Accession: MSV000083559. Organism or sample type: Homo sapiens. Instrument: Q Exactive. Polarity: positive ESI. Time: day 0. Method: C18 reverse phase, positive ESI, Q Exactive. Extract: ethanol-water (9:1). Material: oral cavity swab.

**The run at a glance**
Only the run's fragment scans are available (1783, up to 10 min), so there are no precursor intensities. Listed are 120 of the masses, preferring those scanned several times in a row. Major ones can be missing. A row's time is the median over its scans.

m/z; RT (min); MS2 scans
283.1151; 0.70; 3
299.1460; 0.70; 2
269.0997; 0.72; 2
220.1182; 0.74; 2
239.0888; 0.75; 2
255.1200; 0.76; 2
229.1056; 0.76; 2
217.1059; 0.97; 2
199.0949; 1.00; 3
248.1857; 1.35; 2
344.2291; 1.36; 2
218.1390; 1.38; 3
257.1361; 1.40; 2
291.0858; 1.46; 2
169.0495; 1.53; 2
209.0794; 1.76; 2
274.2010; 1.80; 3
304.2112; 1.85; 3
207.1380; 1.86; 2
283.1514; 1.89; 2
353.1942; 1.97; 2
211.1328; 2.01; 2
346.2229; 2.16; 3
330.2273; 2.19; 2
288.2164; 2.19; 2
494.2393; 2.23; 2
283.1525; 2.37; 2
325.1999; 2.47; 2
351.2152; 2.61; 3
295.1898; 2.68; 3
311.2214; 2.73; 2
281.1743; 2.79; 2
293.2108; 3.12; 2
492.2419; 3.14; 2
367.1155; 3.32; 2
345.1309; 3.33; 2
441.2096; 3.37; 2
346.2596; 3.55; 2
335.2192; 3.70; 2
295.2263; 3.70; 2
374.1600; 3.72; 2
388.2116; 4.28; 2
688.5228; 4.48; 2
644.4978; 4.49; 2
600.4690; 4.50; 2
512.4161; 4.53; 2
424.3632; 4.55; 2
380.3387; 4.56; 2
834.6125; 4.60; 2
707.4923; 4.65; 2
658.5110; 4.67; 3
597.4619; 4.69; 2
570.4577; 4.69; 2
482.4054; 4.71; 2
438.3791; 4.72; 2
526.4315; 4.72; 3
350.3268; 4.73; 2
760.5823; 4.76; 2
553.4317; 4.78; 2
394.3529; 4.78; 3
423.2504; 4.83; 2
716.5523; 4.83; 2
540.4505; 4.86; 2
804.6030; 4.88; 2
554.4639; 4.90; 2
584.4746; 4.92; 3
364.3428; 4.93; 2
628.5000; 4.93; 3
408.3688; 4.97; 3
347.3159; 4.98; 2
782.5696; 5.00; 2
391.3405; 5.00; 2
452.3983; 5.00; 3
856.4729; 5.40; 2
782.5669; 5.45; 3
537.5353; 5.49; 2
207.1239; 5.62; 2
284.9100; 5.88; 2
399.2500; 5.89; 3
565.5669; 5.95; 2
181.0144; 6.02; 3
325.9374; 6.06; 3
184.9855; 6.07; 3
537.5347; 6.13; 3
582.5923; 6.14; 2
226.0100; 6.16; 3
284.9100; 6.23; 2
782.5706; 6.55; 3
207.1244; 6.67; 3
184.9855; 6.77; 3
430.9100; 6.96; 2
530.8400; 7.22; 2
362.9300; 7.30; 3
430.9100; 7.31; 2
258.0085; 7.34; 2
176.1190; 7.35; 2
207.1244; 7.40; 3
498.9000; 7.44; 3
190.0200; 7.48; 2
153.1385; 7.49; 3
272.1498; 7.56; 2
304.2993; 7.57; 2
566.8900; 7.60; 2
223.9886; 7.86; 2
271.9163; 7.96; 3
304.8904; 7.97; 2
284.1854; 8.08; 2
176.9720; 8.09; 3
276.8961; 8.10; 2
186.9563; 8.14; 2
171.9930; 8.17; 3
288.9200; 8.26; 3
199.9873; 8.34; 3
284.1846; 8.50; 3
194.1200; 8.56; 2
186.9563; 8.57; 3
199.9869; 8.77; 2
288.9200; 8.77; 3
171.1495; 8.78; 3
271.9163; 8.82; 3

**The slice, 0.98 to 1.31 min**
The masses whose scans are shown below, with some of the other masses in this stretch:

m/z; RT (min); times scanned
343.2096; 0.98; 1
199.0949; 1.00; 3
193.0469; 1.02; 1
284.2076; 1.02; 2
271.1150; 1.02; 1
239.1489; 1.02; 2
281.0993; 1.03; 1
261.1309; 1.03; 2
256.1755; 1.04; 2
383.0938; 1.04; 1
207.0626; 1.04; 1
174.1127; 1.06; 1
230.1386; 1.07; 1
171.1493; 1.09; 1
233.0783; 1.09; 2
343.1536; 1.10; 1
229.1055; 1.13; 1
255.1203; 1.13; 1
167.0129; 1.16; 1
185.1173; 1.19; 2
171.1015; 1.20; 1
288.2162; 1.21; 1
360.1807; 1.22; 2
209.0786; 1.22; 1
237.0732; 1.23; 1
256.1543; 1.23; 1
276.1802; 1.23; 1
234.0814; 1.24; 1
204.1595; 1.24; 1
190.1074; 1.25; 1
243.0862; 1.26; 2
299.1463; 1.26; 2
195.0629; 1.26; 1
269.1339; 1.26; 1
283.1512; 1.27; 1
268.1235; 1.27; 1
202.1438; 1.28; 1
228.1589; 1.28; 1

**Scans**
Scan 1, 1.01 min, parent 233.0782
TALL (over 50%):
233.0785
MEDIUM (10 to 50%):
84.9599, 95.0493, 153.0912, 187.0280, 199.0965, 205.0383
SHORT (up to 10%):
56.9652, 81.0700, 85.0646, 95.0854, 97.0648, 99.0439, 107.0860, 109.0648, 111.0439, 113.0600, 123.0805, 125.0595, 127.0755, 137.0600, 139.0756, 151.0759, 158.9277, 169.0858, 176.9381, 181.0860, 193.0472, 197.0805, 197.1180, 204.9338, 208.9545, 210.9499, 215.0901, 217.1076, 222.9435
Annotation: Tentative composition C11H14NaO4+. A better scan would help confirm this.

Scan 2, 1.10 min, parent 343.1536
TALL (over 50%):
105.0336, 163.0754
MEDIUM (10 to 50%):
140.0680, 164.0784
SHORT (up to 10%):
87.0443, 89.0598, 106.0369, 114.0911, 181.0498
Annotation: [M+H]+ of C20H22O5; best candidate, uncertain: Di(propylene glycol) dibenzoate, CC(COCC(C)OC(=O)c1ccccc1)OC(=O)c1ccccc1. Class: Benzene and substituted derivatives.
Ranked candidates for C20H22O5 [M+H]+: Di(propylene glycol) dibenzoate, CC(COCC(C)OC(=O)c1ccccc1)OC(=O)c1ccccc1 (60%); 2-(2-benzoyloxypropoxy)propyl benzoate, CC(COC(=O)c1ccccc1)OCC(C)OC(=O)c1ccccc1 (11%); 3-(3-benzoyloxypropoxy)propyl benzoate, O=C(OCCCOCCCOC(=O)c1ccccc1)c1ccccc1 (10%); 2-(1-benzoyloxypropan-2-yloxy)propyl benzoate, CC(COC(=O)c1ccccc1)OC(C)COC(=O)c1ccccc1 (9%); something else (10%)
Peaks: 163.0754 C10H11O2+; 105.0336 C7H5O+; 87.0443 C4H7O2+

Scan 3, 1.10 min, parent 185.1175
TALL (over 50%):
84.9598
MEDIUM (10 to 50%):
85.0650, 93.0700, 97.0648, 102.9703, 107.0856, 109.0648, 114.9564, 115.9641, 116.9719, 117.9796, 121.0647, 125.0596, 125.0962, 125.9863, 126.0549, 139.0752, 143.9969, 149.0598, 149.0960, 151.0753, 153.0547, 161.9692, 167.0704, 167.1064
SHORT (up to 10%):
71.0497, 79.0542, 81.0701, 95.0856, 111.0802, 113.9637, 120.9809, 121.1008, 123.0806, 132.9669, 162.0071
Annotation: Likely formula C10H16O3 ([M+H]+, ion C10H17O3+). Some main peaks are unassigned, so the spectrum may be mixed.

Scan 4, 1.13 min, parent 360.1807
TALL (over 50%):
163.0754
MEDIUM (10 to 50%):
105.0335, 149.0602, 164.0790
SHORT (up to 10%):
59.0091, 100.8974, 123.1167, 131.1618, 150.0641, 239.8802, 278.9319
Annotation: [M+NH4]+ of C20H22O5; best candidate, uncertain: Di(propylene glycol) dibenzoate, CC(COCC(C)OC(=O)c1ccccc1)OC(=O)c1ccccc1. Class: Benzene and substituted derivatives.
Ranked candidates for C20H22O5 [M+NH4]+: Di(propylene glycol) dibenzoate, CC(COCC(C)OC(=O)c1ccccc1)OC(=O)c1ccccc1 (62%); 2-(2-benzoyloxypropoxy)propyl benzoate, CC(COC(=O)c1ccccc1)OCC(C)OC(=O)c1ccccc1 (14%); 2-(1-benzoyloxypropan-2-yloxy)propyl benzoate, CC(COC(=O)c1ccccc1)OC(C)COC(=O)c1ccccc1 (6%); 3-(3-benzoyloxypropoxy)propyl benzoate, O=C(OCCCOCCCOC(=O)c1ccccc1)c1ccccc1 (4%); something else (14%)
Peaks: 163.0754 C10H11O2+; 149.0602 C9H9O2+; 105.0335 C7H5O+

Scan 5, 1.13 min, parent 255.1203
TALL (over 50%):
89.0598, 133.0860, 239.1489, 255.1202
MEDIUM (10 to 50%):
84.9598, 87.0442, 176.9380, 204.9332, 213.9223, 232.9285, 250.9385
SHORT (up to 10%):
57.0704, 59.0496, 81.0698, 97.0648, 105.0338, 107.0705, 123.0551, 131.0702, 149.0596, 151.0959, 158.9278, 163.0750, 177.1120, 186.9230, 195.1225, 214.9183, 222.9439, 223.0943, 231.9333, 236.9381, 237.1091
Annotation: Likely formula C11H20O5 ([M+Na]+, ion C11H20NaO5+). A better scan would help confirm this.
Peaks: 255.1202 precursor; 177.1120 C8H17O4+; 151.0959 C6H15O4+; 149.0596 C9H9O2+; 133.0860 C6H13O3+; 105.0338 C7H5O+; 89.0598 C4H9O2+; 87.0442 C4H7O2+

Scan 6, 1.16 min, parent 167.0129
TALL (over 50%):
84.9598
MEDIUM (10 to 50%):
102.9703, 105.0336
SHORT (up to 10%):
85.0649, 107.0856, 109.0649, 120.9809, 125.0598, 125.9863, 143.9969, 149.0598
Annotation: Reads as inorganic or metal-containing ion.

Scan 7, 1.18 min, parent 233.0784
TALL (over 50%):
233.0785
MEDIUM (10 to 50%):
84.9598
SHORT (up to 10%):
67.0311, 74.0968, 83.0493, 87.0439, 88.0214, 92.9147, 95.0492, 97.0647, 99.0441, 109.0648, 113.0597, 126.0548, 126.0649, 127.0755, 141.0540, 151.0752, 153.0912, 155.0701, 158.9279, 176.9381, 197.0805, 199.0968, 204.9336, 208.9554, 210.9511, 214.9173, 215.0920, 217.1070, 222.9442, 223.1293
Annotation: Tentative composition C11H14NaO4+. A better scan would help confirm this.

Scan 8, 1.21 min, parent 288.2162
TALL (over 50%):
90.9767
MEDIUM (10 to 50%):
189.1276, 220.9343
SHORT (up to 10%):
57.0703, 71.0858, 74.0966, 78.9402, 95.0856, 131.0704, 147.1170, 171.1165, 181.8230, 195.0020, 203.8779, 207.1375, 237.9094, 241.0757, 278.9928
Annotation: Tentative composition C15H30NO4+. A better scan would help confirm this. Some main peaks are unassigned, so the spectrum may be mixed.

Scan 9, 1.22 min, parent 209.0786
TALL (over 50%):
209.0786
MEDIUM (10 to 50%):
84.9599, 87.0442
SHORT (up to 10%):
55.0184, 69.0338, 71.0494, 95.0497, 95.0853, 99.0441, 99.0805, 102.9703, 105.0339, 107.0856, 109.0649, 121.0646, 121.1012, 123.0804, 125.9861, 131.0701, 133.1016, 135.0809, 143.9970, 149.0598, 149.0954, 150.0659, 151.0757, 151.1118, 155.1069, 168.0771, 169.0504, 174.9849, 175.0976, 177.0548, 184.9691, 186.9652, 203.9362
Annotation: Composition C9H14NaO4+; not identified further. This ion alone may not settle the call.

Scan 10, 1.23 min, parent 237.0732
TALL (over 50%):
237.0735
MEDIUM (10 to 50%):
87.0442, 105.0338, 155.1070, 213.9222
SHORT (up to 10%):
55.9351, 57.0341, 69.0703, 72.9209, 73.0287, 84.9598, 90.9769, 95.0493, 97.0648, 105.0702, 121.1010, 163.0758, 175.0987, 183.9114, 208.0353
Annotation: Likely formula C10H14O5 ([M+Na]+, ion C10H14NaO5+). A better scan would help confirm this.
Peaks: 237.0735 precursor; 208.0353 C8H9NaO5+•; 163.0758 C10H11O2+; 105.0702 C8H9+; 105.0338 C7H5O+; 97.0648 C6H9O+; 95.0493 C6H7O+; 87.0442 C4H7O2+; 73.0287 C3H5O2+; 69.0703 C5H9+; 57.0341 C3H5O+

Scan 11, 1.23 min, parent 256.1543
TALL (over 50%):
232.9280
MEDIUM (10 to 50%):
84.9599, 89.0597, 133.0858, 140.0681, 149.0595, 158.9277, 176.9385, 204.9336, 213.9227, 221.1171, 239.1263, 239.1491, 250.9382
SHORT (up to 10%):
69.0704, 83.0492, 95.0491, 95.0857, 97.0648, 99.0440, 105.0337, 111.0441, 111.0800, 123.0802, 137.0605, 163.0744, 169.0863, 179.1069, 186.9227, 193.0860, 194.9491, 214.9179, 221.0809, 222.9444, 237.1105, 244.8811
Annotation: Composition C13H22NO4+; not identified further. This ion alone may not settle the call.

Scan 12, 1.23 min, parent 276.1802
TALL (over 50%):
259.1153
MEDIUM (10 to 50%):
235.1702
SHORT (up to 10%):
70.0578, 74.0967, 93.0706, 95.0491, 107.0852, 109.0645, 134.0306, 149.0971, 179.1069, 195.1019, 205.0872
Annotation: Tentative composition C13H26NO5+. This ion alone may not settle the call. Some main peaks are unassigned, so the spectrum may be mixed.

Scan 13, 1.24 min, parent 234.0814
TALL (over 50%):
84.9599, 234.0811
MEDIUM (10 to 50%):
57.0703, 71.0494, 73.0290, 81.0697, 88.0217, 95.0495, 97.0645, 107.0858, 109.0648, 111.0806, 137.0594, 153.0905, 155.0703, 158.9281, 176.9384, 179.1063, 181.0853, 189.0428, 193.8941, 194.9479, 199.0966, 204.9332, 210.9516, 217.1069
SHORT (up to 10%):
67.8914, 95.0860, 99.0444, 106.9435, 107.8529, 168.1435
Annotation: Tentative composition C11H14NaO4+. The selected precursor is its M+1 isotope peak.

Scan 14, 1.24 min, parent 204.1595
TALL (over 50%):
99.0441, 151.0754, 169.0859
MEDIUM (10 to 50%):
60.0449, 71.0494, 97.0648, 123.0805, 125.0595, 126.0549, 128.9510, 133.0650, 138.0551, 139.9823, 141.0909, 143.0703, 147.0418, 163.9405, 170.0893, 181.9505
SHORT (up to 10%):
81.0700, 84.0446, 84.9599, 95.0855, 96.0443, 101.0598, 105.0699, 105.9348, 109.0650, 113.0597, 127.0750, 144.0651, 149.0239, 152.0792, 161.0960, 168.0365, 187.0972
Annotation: Tentative composition C10H22NO3+. Some main peaks are unassigned, so the spectrum may be mixed.

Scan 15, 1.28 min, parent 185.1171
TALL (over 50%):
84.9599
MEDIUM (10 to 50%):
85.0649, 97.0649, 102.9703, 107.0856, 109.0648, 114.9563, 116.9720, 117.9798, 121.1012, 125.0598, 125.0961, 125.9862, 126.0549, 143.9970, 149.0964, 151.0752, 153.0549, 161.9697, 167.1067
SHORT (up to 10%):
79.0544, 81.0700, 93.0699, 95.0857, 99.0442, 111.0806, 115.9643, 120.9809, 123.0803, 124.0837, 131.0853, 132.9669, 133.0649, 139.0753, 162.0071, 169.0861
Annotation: Likely formula C10H16O3 ([M+H]+, ion C10H17O3+). Some main peaks are unassigned, so the spectrum may be mixed.

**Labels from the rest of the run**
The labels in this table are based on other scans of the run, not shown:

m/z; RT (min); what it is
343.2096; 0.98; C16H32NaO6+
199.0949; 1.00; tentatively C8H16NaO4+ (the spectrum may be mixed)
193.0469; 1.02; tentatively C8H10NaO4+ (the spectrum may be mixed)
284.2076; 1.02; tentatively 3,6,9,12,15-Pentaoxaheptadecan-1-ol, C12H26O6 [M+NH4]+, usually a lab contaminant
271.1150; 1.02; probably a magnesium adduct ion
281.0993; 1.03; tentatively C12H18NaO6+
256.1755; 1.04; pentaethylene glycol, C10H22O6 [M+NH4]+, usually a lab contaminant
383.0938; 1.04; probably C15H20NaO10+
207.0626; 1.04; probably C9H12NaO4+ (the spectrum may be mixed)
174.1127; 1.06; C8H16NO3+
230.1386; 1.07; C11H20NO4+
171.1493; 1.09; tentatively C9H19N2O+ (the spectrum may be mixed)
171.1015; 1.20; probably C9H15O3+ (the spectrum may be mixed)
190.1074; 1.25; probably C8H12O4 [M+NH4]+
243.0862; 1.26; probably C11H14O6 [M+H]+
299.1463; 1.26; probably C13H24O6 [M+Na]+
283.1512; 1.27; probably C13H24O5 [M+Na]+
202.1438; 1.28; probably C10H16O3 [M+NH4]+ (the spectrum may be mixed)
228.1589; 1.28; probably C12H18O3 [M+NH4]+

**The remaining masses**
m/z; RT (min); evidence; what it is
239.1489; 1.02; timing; probably [M+H]+ of the molecule that gives 256.1755 (pentaethylene glycol), usually a lab contaminant
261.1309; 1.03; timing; probably [M+Na]+ of the molecule that gives 256.1755 (pentaethylene glycol), usually a lab contaminant
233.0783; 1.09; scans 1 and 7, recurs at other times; tentatively C11H14NaO4+ (perhaps background, or a peak's tail)
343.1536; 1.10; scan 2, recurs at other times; tentatively Di(propylene glycol) dibenzoate, C20H22O5 [M+H]+, usually a lab contaminant (perhaps background, or a peak's tail)
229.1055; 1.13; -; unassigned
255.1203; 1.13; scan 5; probably C11H20O5 [M+Na]+
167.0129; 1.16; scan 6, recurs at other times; probably an inorganic or metal-containing ion (perhaps background, or a peak's tail)
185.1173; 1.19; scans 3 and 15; probably C10H16O3 [M+H]+ (the spectrum may be mixed)
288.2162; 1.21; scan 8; tentatively C15H30NO4+ (the spectrum may be mixed)
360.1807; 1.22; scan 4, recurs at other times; tentatively Di(propylene glycol) dibenzoate, C20H22O5 [M+NH4]+, usually a lab contaminant (perhaps background, or a peak's tail)
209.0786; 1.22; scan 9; probably C9H14NaO4+
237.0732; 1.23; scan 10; probably C10H14O5 [M+Na]+
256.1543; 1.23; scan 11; probably C13H22NO4+
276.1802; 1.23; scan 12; tentatively C13H26NO5+ (the spectrum may be mixed)
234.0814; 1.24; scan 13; perhaps an isotope peak of C11H14NaO4+
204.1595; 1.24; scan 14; tentatively C10H22NO3+ (the spectrum may be mixed)
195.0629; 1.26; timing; probably [M+Na]+ of the molecule that gives 190.1074 (C8H12O4)
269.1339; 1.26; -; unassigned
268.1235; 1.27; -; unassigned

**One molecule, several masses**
- At 1.04 min, 3 masses probably come from one molecule, pentaethylene glycol (C10H22O6), usually a lab contaminant: 256.1755 [M+NH4]+, 239.1489 [M+H]+ and 261.1309 [M+Na]+.
- At 1.25 min, 2 masses probably come from one molecule, C8H12O4: 190.1074 [M+NH4]+ and 195.0629 [M+Na]+.